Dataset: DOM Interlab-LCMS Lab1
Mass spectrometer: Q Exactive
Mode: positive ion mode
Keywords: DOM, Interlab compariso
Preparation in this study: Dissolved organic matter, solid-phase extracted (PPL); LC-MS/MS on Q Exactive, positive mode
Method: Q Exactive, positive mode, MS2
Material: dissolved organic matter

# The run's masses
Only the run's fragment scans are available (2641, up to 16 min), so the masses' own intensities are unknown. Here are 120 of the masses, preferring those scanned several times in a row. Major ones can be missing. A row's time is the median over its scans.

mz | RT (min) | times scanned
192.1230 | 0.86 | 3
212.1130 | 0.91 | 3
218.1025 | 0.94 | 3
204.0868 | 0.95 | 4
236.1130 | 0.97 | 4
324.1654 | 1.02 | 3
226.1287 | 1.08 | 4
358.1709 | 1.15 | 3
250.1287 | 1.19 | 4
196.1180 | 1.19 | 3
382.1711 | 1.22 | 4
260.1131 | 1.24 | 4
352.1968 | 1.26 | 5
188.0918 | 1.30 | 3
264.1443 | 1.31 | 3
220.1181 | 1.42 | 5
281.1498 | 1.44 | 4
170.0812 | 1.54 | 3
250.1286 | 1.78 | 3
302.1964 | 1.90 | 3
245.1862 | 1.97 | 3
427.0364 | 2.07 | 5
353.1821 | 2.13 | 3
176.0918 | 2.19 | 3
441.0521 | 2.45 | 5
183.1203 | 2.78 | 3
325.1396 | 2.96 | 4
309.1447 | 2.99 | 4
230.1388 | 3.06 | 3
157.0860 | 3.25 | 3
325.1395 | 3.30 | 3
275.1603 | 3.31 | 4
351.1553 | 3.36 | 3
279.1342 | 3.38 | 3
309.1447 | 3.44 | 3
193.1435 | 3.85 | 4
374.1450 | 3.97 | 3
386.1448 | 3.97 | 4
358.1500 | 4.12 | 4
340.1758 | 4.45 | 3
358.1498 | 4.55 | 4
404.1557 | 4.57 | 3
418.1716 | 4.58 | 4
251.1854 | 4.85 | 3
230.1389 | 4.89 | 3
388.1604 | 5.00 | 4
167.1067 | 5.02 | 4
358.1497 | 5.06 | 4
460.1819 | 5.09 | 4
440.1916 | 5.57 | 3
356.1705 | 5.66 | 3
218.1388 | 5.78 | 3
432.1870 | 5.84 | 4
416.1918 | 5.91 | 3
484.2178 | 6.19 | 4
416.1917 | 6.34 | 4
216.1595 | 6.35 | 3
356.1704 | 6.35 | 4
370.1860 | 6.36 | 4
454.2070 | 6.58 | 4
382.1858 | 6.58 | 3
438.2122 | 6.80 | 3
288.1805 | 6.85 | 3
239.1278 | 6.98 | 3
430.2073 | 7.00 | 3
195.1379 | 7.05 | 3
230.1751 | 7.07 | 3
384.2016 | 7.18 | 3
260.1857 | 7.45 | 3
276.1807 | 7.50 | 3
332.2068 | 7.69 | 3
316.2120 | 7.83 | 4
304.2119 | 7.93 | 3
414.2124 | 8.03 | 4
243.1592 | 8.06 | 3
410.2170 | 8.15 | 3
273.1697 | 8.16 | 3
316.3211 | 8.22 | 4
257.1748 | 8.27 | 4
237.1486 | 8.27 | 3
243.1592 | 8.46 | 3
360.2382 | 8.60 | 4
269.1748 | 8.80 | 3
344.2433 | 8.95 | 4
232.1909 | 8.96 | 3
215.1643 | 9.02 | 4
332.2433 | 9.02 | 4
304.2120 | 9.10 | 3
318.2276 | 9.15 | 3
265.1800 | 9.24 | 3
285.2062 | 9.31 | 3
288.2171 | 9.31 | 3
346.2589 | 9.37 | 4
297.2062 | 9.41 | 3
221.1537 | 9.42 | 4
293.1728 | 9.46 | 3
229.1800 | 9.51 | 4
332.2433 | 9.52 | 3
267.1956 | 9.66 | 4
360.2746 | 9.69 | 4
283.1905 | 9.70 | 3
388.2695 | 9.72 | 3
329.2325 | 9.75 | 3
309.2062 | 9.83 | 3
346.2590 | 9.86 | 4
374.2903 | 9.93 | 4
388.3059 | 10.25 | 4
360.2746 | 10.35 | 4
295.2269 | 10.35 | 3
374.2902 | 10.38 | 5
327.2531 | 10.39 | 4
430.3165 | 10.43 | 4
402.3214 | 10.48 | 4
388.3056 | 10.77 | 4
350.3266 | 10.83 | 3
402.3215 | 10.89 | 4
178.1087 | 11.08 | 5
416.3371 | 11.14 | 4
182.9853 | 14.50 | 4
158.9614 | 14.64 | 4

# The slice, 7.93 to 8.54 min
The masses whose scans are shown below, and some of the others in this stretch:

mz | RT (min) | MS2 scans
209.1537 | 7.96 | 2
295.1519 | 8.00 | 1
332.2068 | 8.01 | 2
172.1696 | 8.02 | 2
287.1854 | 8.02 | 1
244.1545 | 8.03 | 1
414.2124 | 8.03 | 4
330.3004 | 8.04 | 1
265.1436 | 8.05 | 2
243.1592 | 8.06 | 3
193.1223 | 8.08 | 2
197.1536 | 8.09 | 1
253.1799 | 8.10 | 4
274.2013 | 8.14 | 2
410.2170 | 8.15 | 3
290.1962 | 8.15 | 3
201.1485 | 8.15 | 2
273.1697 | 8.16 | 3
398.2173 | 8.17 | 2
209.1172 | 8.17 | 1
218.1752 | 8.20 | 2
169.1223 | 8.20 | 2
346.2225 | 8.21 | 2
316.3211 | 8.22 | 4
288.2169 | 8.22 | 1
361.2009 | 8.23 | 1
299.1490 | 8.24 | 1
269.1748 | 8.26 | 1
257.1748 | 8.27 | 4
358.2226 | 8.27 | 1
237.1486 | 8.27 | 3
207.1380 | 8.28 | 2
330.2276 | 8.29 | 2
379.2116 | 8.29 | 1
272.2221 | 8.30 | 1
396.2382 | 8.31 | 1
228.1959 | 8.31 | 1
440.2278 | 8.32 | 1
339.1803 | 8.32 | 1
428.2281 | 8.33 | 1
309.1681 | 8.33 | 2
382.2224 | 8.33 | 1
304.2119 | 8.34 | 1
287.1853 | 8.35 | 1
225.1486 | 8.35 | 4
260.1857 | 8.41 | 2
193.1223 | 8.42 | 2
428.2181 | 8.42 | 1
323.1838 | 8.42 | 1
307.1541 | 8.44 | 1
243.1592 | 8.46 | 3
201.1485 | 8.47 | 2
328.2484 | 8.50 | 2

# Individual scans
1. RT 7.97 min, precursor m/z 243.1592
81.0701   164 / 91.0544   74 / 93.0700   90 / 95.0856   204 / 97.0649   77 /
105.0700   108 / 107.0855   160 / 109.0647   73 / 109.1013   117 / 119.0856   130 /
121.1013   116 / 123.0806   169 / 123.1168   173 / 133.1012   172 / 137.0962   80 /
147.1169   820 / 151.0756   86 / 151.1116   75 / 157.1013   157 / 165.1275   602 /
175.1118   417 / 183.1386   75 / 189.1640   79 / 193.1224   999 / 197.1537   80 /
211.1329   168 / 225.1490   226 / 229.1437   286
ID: Ion formula C13H23O4+; adduct and structure open. Estimated probability 1.00.
Fragment ions: 229.1437: C12H21O4+ (CH2 lost) | 225.1490: C13H21O3+ (H2O lost) | 211.1329: C12H19O3+ (CH4O lost) | 197.1537: C12H21O2+ (CH2O2 lost) | 193.1224: C12H17O2+ | 183.1386: C11H19O2+ (C2H4O2 lost) | 175.1118: C12H15O+ | 165.1275: C11H17O+ (C2H6O3 lost) | 157.1013: C12H13+ | 151.1116: C10H15O+ (C3H8O3 lost) | 147.1169: C11H15+ | 137.0962: C9H13O+ | 133.1012: C10H13+ | 123.1168: C9H15+ | 123.0806: C8H11O+ | 121.1013: C9H13+ | 119.0856: C9H11+ | 109.1013: C8H13+ | 109.0647: C7H9O+ | 107.0855: C8H11+ | 105.0700: C8H9+ | 97.0649: C6H9O+ | 95.0856: C7H11+ | 93.0700: C7H9+ | 91.0544: C7H7+ | 81.0701: C6H9+

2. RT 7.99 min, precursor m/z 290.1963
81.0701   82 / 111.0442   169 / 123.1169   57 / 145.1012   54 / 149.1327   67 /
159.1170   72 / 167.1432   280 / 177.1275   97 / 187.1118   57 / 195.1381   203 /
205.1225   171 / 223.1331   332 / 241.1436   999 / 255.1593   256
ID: Ion C14H28NO5+, likely [M+NH4]+ of C14H24O5; structure open. Estimated probability 0.99.
Fragment ions: 255.1593: C14H23O4+ (H2O + NH3 lost) | 241.1436: C13H21O4+ | 223.1331: C13H19O3+ | 205.1225: C13H17O2+ | 195.1381: C12H19O2+ | 187.1118: C13H15O+ | 177.1275: C12H17O+ | 167.1432: C11H19O+ | 159.1170: C12H15+ | 149.1327: C11H17+ | 145.1012: C11H13+ | 123.1169: C9H15+ | 111.0442: C6H7O2+ | 81.0701: C6H9+

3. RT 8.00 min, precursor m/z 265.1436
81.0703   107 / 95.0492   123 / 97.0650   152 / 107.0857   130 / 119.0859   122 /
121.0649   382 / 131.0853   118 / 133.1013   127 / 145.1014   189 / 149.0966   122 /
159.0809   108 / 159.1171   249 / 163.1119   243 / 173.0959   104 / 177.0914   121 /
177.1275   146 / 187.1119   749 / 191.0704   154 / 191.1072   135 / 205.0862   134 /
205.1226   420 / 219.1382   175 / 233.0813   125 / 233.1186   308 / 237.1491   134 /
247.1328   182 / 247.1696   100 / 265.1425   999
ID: Ion formula C15H21O4+; adduct and structure open. Estimated probability 1.00.
Fragment ions: 265.1425: C15H21O4+ precursor | 247.1328: C15H19O3+ (H2O lost) | 237.1491: C14H21O3+ (CO lost) | 219.1382: C14H19O2+ (CH2O2 lost) | 205.1226: C13H17O2+ (C2H4O2 lost) | 205.0862: C12H13O3+ (C3H8O lost) | 191.1072: C12H15O2+ (C3H6O2 lost) | 191.0704: C11H11O3+ (C4H10O lost) | 187.1119: C13H15O+ (C2H6O3 lost) | 177.1275: C12H17O+ (C3H4O3 lost) | 177.0914: C11H13O2+ (C4H8O2 lost) | 173.0959: C12H13O+ (C3H8O3 lost) | 163.1119: C11H15O+ | 159.1171: C12H15+ | 159.0809: C11H11O+ | 149.0966: C10H13O+ | 145.1014: C11H13+ | 133.1013: C10H13+ | 131.0853: C10H11+ | 121.0649: C8H9O+ | 119.0859: C9H11+ | 107.0857: C8H11+ | 97.0650: C6H9O+ | 95.0492: C6H7O+ | 81.0703: C6H9+

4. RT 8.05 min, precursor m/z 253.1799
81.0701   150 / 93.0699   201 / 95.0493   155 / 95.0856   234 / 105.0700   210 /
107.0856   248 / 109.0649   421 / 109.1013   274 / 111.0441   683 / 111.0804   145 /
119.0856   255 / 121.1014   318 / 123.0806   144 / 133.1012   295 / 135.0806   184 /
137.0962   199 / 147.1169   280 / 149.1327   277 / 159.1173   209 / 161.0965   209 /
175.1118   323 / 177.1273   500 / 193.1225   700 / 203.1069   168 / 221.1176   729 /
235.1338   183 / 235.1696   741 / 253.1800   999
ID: Ion formula C15H25O3+; adduct and structure open. Estimated probability 1.00.
Fragment ions: 253.1800: C15H25O3+ precursor | 235.1696: C15H23O2+ (H2O lost) | 193.1225: C12H17O2+ (C3H8O lost) | 177.1273: C12H17O+ (C3H8O2 lost) | 175.1118: C12H15O+ | 159.1173: C12H15+ | 149.1327: C11H17+ | 147.1169: C11H15+ | 137.0962: C9H13O+ | 135.0806: C9H11O+ | 133.1012: C10H13+ | 123.0806: C8H11O+ | 121.1014: C9H13+ | 119.0856: C9H11+ | 111.0804: C7H11O+ | 111.0441: C6H7O2+ | 109.1013: C8H13+ | 109.0649: C7H9O+ | 107.0856: C8H11+ | 105.0700: C8H9+ | 95.0856: C7H11+ | 95.0493: C6H7O+ | 93.0699: C7H9+ | 81.0701: C6H9+

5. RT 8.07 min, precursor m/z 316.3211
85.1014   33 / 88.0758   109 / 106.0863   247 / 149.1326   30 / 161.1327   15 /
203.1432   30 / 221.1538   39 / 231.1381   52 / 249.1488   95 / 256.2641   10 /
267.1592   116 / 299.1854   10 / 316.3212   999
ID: Ion formula C19H42NO2+; adduct and structure open. Estimated probability 0.91.
Fragment ions: 316.3212: C19H42NO2+ precursor | 256.2641: C16H34NO+ (C3H8O lost) | 149.1326: C11H17+ | 85.1014: C6H13+

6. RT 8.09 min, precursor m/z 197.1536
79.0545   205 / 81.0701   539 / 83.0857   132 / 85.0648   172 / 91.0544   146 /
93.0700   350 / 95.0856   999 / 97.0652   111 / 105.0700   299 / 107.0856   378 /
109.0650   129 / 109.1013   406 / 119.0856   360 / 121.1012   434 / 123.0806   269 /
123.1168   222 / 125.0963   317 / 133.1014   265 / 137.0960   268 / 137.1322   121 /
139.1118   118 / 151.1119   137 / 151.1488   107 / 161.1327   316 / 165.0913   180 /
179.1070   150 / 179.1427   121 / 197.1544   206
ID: Ion formula C12H21O2+; adduct and structure open. Estimated probability 1.00.
Fragment ions: 197.1544: C12H21O2+ precursor | 179.1427: C12H19O+ (H2O lost) | 161.1327: C12H17+ (2 H2O lost) | 151.1488: C11H19+ (CH2O2 lost) | 151.1119: C10H15O+ (C2H6O lost) | 139.1118: C9H15O+ (C3H6O lost) | 137.1322: C10H17+ (C2H4O2 lost) | 137.0960: C9H13O+ (C3H8O lost) | 133.1014: C10H13+ | 125.0963: C8H13O+ (C4H8O lost) | 123.1168: C9H15+ (C3H6O2 lost) | 123.0806: C8H11O+ (C4H10O lost) | 121.1012: C9H13+ (C3H8O2 lost) | 119.0856: C9H11+ | 109.1013: C8H13+ (C4H8O2 lost) | 109.0650: C7H9O+ (C5H12O lost) | 107.0856: C8H11+ (C4H10O2 lost) | 105.0700: C8H9+ | 97.0652: C6H9O+ | 95.0856: C7H11+ | 93.0700: C7H9+ | 91.0544: C7H7+ | 85.0648: C5H9O+ | 83.0857: C6H11+ | 81.0701: C6H9+ | 79.0545: C6H7+

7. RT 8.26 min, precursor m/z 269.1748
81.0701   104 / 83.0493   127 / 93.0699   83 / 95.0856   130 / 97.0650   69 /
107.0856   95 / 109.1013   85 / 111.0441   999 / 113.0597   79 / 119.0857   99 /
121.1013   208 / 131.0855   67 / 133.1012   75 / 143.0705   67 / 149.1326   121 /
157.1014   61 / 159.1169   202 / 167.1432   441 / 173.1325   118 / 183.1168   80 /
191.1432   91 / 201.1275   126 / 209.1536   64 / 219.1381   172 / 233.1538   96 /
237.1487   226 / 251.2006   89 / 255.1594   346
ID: Ion formula C15H25O4+; adduct and structure open. Estimated probability 1.00.
Fragment ions: 255.1594: C14H23O4+ (CH2 lost) | 237.1487: C14H21O3+ (CH4O lost) | 233.1538: C15H21O2+ (2 H2O lost) | 219.1381: C14H19O2+ | 209.1536: C13H21O2+ (C2H4O2 lost) | 201.1275: C14H17O+ | 191.1432: C13H19O+ (C2H6O3 lost) | 183.1168: C14H15+ | 173.1325: C13H17+ | 167.1432: C11H19O+ | 159.1169: C12H15+ | 157.1014: C12H13+ | 149.1326: C11H17+ | 143.0705: C7H11O3+ | 133.1012: C10H13+ | 131.0855: C10H11+ | 121.1013: C9H13+ | 119.0857: C9H11+ | 113.0597: C6H9O2+ | 111.0441: C6H7O2+ | 109.1013: C8H13+ | 107.0856: C8H11+ | 97.0650: C6H9O+ | 95.0856: C7H11+ | 93.0699: C7H9+ | 83.0493: C5H7O+ | 81.0701: C6H9+

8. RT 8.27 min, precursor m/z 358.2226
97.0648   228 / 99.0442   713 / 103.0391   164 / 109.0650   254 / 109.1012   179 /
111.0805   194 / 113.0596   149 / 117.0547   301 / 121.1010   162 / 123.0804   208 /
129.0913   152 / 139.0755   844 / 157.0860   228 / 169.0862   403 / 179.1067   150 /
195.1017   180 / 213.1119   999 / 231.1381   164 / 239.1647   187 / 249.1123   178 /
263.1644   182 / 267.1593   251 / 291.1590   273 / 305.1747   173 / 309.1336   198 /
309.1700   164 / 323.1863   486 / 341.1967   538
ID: Ion C18H32NO6+, likely [M+NH4]+ of C18H28O6; structure open. Estimated probability 0.99.
Fragment ions: 341.1967: C18H29O6+ (NH3 lost) | 323.1863: C18H27O5+ (H2O + NH3 lost) | 309.1700: C17H25O5+ | 305.1747: C18H25O4+ (2 H2O + NH3 lost) | 291.1590: C17H23O4+ | 267.1593: C15H23O4+ (C3H9NO2 lost) | 263.1644: C16H23O3+ | 239.1647: C14H23O3+ | 231.1381: C15H19O2+ | 213.1119: C11H17O4+ | 195.1017: C11H15O3+ | 179.1067: C11H15O2+ | 169.0862: C9H13O3+ | 157.0860: C8H13O3+ | 139.0755: C8H11O2+ | 129.0913: C7H13O2+ | 123.0804: C8H11O+ | 121.1010: C9H13+ | 117.0547: C5H9O3+ | 113.0596: C6H9O2+ | 111.0805: C7H11O+ | 109.1012: C8H13+ | 109.0650: C7H9O+ | 103.0391: C4H7O3+ | 99.0442: C5H7O2+ | 97.0648: C6H9O+

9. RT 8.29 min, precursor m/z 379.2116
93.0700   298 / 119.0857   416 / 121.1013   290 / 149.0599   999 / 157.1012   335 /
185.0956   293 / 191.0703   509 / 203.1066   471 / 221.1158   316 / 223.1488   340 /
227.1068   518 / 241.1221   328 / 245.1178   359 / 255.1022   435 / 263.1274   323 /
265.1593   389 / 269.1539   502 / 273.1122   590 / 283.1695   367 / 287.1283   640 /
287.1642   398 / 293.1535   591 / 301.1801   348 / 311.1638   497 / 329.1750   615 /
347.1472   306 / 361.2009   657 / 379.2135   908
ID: Ion C21H31O6+, likely [M+H]+ of C21H30O6; structure open. Estimated probability 0.88.
Fragment ions: 379.2135: C21H31O6+ precursor | 361.2009: C21H29O5+ (H2O lost) | 329.1750: C20H25O4+ | 311.1638: C20H23O3+ | 301.1801: C19H25O3+ (C2H6O3 lost) | 293.1535: C20H21O2+ | 287.1642: C18H23O3+ (C3H8O3 lost) | 283.1695: C19H23O2+ | 269.1539: C18H21O2+ | 265.1593: C19H21O+ | 263.1274: C15H19O4+ | 245.1178: C15H17O3+ | 203.1066: C13H15O2+ | 191.0703: C11H11O3+ | 185.0956: C13H13O+ | 157.1012: C12H13+ | 149.0599: C9H9O2+ | 121.1013: C9H13+ | 119.0857: C9H11+ | 93.0700: C7H9+

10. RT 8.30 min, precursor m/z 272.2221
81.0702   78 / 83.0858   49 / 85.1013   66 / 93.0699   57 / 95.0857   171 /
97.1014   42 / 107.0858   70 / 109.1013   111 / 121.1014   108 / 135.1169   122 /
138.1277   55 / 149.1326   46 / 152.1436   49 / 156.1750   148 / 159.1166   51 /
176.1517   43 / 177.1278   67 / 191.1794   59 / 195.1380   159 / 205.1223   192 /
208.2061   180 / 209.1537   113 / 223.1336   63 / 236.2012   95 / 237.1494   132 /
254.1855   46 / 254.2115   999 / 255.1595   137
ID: Ion C15H30NO3+, likely [M+H]+ of C15H29NO3; structure open. Estimated probability 0.93.
Ranked candidates for C15H29NO3 [M+H]+: 16% 15-amino-15-oxopentadecanoic acid, NC(=O)CCCCCCCCCCCCCC(=O)O (in silico) | 84% none of these
Fragment ions: 254.2115: C15H28NO2+ (H2O lost) | 236.2012: C15H26NO+ (2 H2O lost) | 209.1537: C13H21O2+ | 208.2061: C14H26N+ (CH2O2 + H2O lost) | 195.1380: C12H19O2+ | 191.1794: C14H23+ | 177.1278: C12H17O+ | 159.1166: C12H15+ | 156.1750: C10H22N+ | 152.1436: C10H18N+ | 149.1326: C11H17+ | 138.1277: C9H16N+ | 135.1169: C10H15+ | 121.1014: C9H13+ | 109.1013: C8H13+ | 107.0858: C8H11+ | 97.1014: C7H13+ | 95.0857: C7H11+ | 93.0699: C7H9+ | 85.1013: C6H13+ | 83.0858: C6H11+ | 81.0702: C6H9+

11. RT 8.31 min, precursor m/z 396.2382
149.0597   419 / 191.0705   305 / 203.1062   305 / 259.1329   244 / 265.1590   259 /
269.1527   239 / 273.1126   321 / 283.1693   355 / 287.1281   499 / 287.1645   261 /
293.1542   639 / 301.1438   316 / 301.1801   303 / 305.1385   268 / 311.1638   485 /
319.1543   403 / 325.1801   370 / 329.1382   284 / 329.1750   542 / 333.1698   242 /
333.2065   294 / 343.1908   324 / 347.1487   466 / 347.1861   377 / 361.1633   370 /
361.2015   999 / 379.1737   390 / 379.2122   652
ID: Appears at about the same time as scan 9, and the two masses fit one molecule, C21H30O6, as [M+H]+ there and [M+NH4]+ here. So this ion is probably C21H34NO6+.
Fragment ions: 379.2122: C21H31O6+ (NH3 lost) | 361.2015: C21H29O5+ (H2O + NH3 lost) | 347.1861: C20H27O5+ | 343.1908: C21H27O4+ (2 H2O + NH3 lost) | 333.2065: C20H29O4+ (CH5NO2 lost) | 333.1698: C19H25O5+ | 329.1750: C20H25O4+ | 325.1801: C21H25O3+ | 319.1543: C18H23O5+ | 311.1638: C20H23O3+ | 301.1801: C19H25O3+ | 301.1438: C18H21O4+ | 293.1542: C20H21O2+ | 287.1645: C18H23O3+ | 283.1693: C19H23O2+ | 265.1590: C19H21O+ | 203.1062: C13H15O2+ | 191.0705: C11H11O3+ | 149.0597: C9H9O2+

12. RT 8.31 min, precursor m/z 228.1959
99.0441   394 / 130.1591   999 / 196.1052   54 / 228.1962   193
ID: Ion C13H26NO2+, likely [M+H]+ of C13H25NO2; structure open. Estimated probability 0.90.
Ranked candidates for C13H25NO2 [M+H]+: 35% N-octyl-4-oxopentanamide, CCCCCCCCNC(=O)CCC(C)=O | 65% none of these
Fragment ions: 228.1962: C13H26NO2+ precursor | 130.1591: C8H20N+ (C5H6O2 lost) | 99.0441: C5H7O2+

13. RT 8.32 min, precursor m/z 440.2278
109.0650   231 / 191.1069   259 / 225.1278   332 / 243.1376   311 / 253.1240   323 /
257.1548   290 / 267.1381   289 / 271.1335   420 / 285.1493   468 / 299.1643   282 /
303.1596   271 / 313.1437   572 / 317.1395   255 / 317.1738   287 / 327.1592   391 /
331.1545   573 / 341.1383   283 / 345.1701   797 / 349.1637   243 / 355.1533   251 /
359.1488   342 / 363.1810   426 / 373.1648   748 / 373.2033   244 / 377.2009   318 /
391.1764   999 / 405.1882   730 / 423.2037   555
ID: Ion C22H34NO8+, likely [M+NH4]+ of C22H30O8; structure open. Estimated probability 0.91.
Fragment ions: 391.1764: C21H27O7+ | 373.1648: C21H25O6+ | 363.1810: C20H27O6+ (C2H7NO2 lost) | 359.1488: C20H23O6+ | 355.1533: C21H23O5+ | 345.1701: C20H25O5+ | 341.1383: C20H21O5+ | 331.1545: C19H23O5+ | 327.1592: C20H23O4+ | 313.1437: C19H21O4+ | 303.1596: C18H23O4+ | 299.1643: C19H23O3+ | 257.1548: C17H21O2+ | 243.1376: C16H19O2+ | 225.1278: C16H17O+ | 191.1069: C12H15O2+ | 109.0650: C7H9O+

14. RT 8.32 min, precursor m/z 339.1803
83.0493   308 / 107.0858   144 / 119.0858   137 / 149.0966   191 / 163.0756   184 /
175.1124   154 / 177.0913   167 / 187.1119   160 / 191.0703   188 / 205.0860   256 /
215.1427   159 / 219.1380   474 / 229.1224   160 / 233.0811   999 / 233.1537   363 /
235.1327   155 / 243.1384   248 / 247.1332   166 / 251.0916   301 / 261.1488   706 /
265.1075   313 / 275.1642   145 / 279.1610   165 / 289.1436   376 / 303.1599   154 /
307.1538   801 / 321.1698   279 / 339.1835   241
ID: Ion C18H27O6+, likely [M+H]+ of C18H26O6; structure open. Estimated probability 0.97.
Fragment ions: 339.1835: C18H27O6+ precursor | 321.1698: C18H25O5+ (H2O lost) | 307.1538: C17H23O5+ (CH4O lost) | 303.1599: C18H23O4+ (2 H2O lost) | 289.1436: C17H21O4+ | 275.1642: C17H23O3+ (CH2O2 + H2O lost) | 265.1075: C14H17O5+ (C4H10O lost) | 261.1488: C16H21O3+ (C2H6O3 lost) | 251.0916: C13H15O5+ (C5H12O lost) | 247.1332: C15H19O3+ (C3H8O3 lost) | 243.1384: C16H19O2+ | 235.1327: C14H19O3+ | 233.1537: C15H21O2+ | 229.1224: C15H17O2+ | 219.1380: C14H19O2+ | 215.1427: C15H19O+ | 205.0860: C12H13O3+ | 191.0703: C11H11O3+ | 187.1119: C13H15O+ | 177.0913: C11H13O2+ | 175.1124: C12H15O+ | 163.0756: C10H11O2+ | 149.0966: C10H13O+ | 119.0858: C9H11+ | 107.0858: C8H11+ | 83.0493: C5H7O+

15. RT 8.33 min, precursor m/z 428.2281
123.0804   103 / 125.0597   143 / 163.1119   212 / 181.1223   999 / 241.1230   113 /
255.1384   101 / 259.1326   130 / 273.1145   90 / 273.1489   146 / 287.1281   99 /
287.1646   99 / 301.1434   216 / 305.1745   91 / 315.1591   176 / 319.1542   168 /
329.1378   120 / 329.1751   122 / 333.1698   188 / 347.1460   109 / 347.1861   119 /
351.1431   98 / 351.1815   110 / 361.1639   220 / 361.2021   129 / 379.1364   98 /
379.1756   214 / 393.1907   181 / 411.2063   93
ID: Ion C21H34NO8+, likely [M+NH4]+ of C21H30O8; structure open. Estimated probability 0.96.
Fragment ions: 393.1907: C21H29O7+ (H2O + NH3 lost) | 379.1756: C20H27O7+ | 361.1639: C20H25O6+ | 351.1815: C19H27O6+ (C2H7NO2 lost) | 351.1431: C18H23O7+ | 347.1861: C20H27O5+ | 333.1698: C19H25O5+ | 329.1751: C20H25O4+ | 329.1378: C19H21O5+ | 319.1542: C18H23O5+ | 315.1591: C19H23O4+ | 305.1745: C18H25O4+ | 301.1434: C18H21O4+ | 287.1646: C18H23O3+ | 181.1223: C11H17O2+ | 163.1119: C11H15O+ | 125.0597: C7H9O2+ | 123.0804: C8H11O+

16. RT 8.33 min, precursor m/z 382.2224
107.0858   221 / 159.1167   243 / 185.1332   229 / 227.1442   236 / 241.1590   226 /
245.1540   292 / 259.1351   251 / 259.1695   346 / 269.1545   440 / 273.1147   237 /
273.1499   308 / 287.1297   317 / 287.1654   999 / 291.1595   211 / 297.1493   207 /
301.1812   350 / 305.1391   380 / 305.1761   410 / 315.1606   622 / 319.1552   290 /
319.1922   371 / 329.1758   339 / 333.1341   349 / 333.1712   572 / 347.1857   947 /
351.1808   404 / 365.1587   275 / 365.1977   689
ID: Ion C20H32NO6+, likely [M+NH4]+ of C20H28O6; structure open.

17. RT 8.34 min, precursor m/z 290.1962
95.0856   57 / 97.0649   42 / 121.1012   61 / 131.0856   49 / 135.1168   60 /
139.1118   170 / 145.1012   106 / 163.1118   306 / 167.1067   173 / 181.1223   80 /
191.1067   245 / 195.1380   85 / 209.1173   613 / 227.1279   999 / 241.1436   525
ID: Ion formula C14H28NO5+; adduct and structure open. Estimated probability 1.00.
Fragment ions: 241.1436: C13H21O4+ | 227.1279: C12H19O4+ | 209.1173: C12H17O3+ | 195.1380: C12H19O2+ | 191.1067: C12H15O2+ | 181.1223: C11H17O2+ | 163.1118: C11H15O+ | 145.1012: C11H13+ | 139.1118: C9H15O+ | 135.1168: C10H15+ | 131.0856: C10H11+ | 121.1012: C9H13+ | 97.0649: C6H9O+ | 95.0856: C7H11+

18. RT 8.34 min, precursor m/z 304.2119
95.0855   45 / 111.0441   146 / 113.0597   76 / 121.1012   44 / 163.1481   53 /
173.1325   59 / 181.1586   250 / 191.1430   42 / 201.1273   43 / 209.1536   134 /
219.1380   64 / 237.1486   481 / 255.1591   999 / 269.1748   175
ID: Ion formula C15H30NO5+; adduct and structure open. Estimated probability 1.00.
Fragment ions: 269.1748: C15H25O4+ (H2O + NH3 lost) | 255.1591: C14H23O4+ | 237.1486: C14H21O3+ | 219.1380: C14H19O2+ | 209.1536: C13H21O2+ | 201.1273: C14H17O+ | 191.1430: C13H19O+ | 181.1586: C12H21O+ | 173.1325: C13H17+ | 163.1481: C12H19+ | 121.1012: C9H13+ | 113.0597: C6H9O2+ | 111.0441: C6H7O2+ | 95.0855: C7H11+

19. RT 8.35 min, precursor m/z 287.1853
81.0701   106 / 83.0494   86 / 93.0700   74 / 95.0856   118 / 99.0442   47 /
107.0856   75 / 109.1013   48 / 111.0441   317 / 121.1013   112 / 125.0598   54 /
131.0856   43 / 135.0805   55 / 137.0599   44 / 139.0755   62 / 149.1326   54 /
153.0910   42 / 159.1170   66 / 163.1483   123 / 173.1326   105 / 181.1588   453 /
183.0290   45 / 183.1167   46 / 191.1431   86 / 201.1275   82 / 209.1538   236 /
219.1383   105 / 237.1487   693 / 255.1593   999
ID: Ion C15H27O5+, likely [M+H]+ of C15H26O5; structure open. Estimated probability 0.98.
Ranked candidates for C15H26O5 [M+H]+: 6% COC(=O)CCC(=O)CCCCCCCCCC(=O)O (in silico) | 4% 4-oxopentadecanedioic acid, O=C(O)CCCCCCCCCCC(=O)CCC(=O)O | 90% none of these
Fragment ions: 255.1593: C14H23O4+ (CH4O lost) | 237.1487: C14H21O3+ | 219.1383: C14H19O2+ | 209.1538: C13H21O2+ (C2H6O3 lost) | 201.1275: C14H17O+ | 191.1431: C13H19O+ | 183.1167: C14H15+ | 181.1588: C12H21O+ | 173.1326: C13H17+ | 163.1483: C12H19+ | 159.1170: C12H15+ | 153.0910: C9H13O2+ | 149.1326: C11H17+ | 139.0755: C8H11O2+ | 137.0599: C8H9O2+ | 135.0805: C9H11O+ | 131.0856: C10H11+ | 125.0598: C7H9O2+ | 121.1013: C9H13+ | 111.0441: C6H7O2+ | 109.1013: C8H13+ | 107.0856: C8H11+ | 99.0442: C5H7O2+ | 95.0856: C7H11+ | 93.0700: C7H9+ | 83.0494: C5H7O+ | 81.0701: C6H9+

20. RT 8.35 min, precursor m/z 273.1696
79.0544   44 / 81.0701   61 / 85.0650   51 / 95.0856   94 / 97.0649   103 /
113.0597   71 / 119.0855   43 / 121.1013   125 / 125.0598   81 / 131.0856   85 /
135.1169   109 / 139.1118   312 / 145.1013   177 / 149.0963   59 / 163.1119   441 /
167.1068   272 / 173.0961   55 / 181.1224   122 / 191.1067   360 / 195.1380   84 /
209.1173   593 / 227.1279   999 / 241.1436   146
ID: Ion C14H25O5+, likely [M+H]+ of C14H24O5; structure open. Estimated probability 1.00.
Fragment ions: 241.1436: C13H21O4+ (CH4O lost) | 227.1279: C12H19O4+ (C2H6O lost) | 209.1173: C12H17O3+ | 195.1380: C12H19O2+ (C2H6O3 lost) | 191.1067: C12H15O2+ | 181.1224: C11H17O2+ (C3H8O3 lost) | 173.0961: C12H13O+ | 167.1068: C10H15O2+ | 163.1119: C11H15O+ | 149.0963: C10H13O+ | 145.1013: C11H13+ | 139.1118: C9H15O+ | 135.1169: C10H15+ | 131.0856: C10H11+ | 125.0598: C7H9O2+ | 121.1013: C9H13+ | 119.0855: C9H11+ | 113.0597: C6H9O2+ | 97.0649: C6H9O+ | 95.0856: C7H11+ | 85.0650: C5H9O+ | 81.0701: C6H9+ | 79.0544: C6H7+

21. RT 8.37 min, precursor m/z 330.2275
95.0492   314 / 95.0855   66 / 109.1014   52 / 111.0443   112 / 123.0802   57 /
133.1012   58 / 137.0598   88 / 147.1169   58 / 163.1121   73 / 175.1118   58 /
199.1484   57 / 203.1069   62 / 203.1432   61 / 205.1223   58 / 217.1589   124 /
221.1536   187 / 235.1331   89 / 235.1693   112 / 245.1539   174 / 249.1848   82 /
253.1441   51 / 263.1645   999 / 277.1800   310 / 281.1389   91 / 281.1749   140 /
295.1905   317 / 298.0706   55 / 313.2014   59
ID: Ion formula C17H32NO5+; adduct and structure open. Estimated probability 1.00.
Fragment ions: 313.2014: C17H29O5+ (NH3 lost) | 295.1905: C17H27O4+ (H2O + NH3 lost) | 281.1749: C16H25O4+ | 277.1800: C17H25O3+ (2 H2O + NH3 lost) | 263.1645: C16H23O3+ | 253.1441: C14H21O4+ | 249.1848: C16H25O2+ | 245.1539: C16H21O2+ | 235.1693: C15H23O2+ | 235.1331: C14H19O3+ | 221.1536: C14H21O2+ | 217.1589: C15H21O+ | 203.1432: C14H19O+ | 199.1484: C15H19+ | 175.1118: C12H15O+ | 163.1121: C11H15O+ | 147.1169: C11H15+ | 137.0598: C8H9O2+ | 133.1012: C10H13+ | 123.0802: C8H11O+ | 111.0443: C6H7O2+ | 109.1014: C8H13+ | 95.0855: C7H11+ | 95.0492: C6H7O+

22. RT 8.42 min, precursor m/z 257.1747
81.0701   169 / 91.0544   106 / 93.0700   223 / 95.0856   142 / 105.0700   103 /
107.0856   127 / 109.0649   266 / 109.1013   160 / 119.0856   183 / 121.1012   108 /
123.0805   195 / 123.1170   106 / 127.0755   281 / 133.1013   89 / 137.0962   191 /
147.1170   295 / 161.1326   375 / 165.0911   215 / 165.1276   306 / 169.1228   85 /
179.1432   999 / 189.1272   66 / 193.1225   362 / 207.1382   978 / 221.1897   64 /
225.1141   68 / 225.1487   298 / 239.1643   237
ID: Ion formula C14H25O4+; adduct and structure open. Estimated probability 1.00.
Fragment ions: 239.1643: C14H23O3+ (H2O lost) | 225.1487: C13H21O3+ (CH4O lost) | 207.1382: C13H19O2+ | 193.1225: C12H17O2+ | 189.1272: C13H17O+ | 179.1432: C12H19O+ (C2H6O3 lost) | 169.1228: C10H17O2+ (C4H8O2 lost) | 165.1276: C11H17O+ (C3H8O3 lost) | 161.1326: C12H17+ | 147.1170: C11H15+ | 137.0962: C9H13O+ | 133.1013: C10H13+ | 127.0755: C7H11O2+ | 123.1170: C9H15+ | 123.0805: C8H11O+ | 121.1012: C9H13+ | 119.0856: C9H11+ | 109.1013: C8H13+ | 109.0649: C7H9O+ | 107.0856: C8H11+ | 105.0700: C8H9+ | 95.0856: C7H11+ | 93.0700: C7H9+ | 91.0544: C7H7+ | 81.0701: C6H9+

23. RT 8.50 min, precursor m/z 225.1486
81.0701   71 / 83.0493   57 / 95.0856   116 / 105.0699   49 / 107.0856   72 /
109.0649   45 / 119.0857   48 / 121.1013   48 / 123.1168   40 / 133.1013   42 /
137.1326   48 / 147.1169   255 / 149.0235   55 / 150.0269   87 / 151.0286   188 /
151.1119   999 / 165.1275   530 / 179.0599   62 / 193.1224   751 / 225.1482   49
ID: Ion formula C13H21O3+; adduct and structure open. Estimated probability 1.00.
Fragment ions: 225.1482: C13H21O3+ precursor | 193.1224: C12H17O2+ (CH4O lost) | 165.1275: C11H17O+ (C2H4O2 lost) | 151.1119: C10H15O+ (C3H6O2 lost) | 147.1169: C11H15+ (C2H6O3 lost) | 137.1326: C10H17+ (C3H4O3 lost) | 133.1013: C10H13+ (C3H8O3 lost) | 123.1168: C9H15+ | 121.1013: C9H13+ | 119.0857: C9H11+ | 109.0649: C7H9O+ | 107.0856: C8H11+ | 105.0699: C8H9+ | 95.0856: C7H11+ | 83.0493: C5H7O+ | 81.0701: C6H9+

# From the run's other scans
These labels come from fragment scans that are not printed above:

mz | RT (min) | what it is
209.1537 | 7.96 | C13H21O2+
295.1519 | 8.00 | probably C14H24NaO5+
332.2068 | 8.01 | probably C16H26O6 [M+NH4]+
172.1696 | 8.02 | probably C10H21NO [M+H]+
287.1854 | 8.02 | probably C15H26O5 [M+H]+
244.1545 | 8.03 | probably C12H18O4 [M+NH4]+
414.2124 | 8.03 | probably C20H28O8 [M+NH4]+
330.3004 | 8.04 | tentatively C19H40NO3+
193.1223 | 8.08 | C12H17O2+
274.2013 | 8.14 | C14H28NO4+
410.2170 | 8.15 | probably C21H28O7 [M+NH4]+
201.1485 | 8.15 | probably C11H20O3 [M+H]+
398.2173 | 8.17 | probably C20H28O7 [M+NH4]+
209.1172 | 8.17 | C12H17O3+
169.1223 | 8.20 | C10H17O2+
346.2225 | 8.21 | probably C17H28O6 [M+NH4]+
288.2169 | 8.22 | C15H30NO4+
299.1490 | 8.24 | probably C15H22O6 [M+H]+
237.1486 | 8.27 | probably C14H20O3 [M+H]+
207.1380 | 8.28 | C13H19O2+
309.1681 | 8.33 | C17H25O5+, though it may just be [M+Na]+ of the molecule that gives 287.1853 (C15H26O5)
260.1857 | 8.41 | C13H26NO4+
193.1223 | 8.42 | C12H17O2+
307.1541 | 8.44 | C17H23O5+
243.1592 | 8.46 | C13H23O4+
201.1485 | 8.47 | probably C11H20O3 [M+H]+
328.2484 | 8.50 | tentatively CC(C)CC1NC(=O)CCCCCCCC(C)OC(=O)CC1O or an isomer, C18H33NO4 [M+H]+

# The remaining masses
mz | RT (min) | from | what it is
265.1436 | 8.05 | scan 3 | C15H21O4+
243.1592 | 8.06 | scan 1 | C13H23O4+
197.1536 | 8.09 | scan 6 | C12H21O2+
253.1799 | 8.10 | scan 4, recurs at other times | C15H25O3+ (perhaps background, or a peak's tail)
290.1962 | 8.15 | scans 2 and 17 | probably C14H24O5 [M+NH4]+
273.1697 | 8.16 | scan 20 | probably C14H24O5 [M+H]+
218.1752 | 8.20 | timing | probably [M+NH4]+ of the molecule that gives 201.1485 (C11H20O3)
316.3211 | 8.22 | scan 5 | C19H42NO2+
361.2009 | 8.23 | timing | probably [M+H-H2O]+ of the molecule that gives 379.2116 (C21H30O6)
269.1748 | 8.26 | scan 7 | C15H25O4+
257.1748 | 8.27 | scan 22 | C14H25O4+
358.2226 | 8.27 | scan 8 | probably C18H28O6 [M+NH4]+
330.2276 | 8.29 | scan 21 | C17H32NO5+
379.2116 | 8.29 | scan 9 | probably C21H30O6 [M+H]+
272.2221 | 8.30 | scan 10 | probably C15H29NO3 [M+H]+
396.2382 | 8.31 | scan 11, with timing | probably [M+NH4]+ of the molecule that gives 379.2116 (C21H30O6)
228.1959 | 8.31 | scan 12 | probably C13H25NO2 [M+H]+
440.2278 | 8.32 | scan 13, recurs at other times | probably C22H30O8 [M+NH4]+ (perhaps background, or a peak's tail)
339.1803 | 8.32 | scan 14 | probably C18H26O6 [M+H]+
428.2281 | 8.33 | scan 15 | probably C21H30O8 [M+NH4]+
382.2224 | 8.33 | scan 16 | probably C20H28O6 [M+NH4]+
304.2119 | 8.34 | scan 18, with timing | probably [M+NH4]+ of the molecule that gives 287.1853 (C15H26O5)
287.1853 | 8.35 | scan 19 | probably C15H26O5 [M+H]+
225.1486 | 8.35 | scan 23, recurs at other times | C13H21O3+ (perhaps background, or a peak's tail)
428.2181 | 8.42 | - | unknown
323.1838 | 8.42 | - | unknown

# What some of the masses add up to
- At 8.15 min, 2 masses probably come from one molecule, C11H20O3: 201.1485 [M+H]+ and 218.1752 [M+NH4]+.
- At 8.29 min, 3 masses probably come from one molecule, C21H30O6: 379.2116 [M+H]+, 396.2382 [M+NH4]+ and 361.2009 [M+H-H2O]+.
- At 8.35 min, 2 masses probably come from one molecule, C15H26O5: 287.1853 [M+H]+ and 304.2119 [M+NH4]+.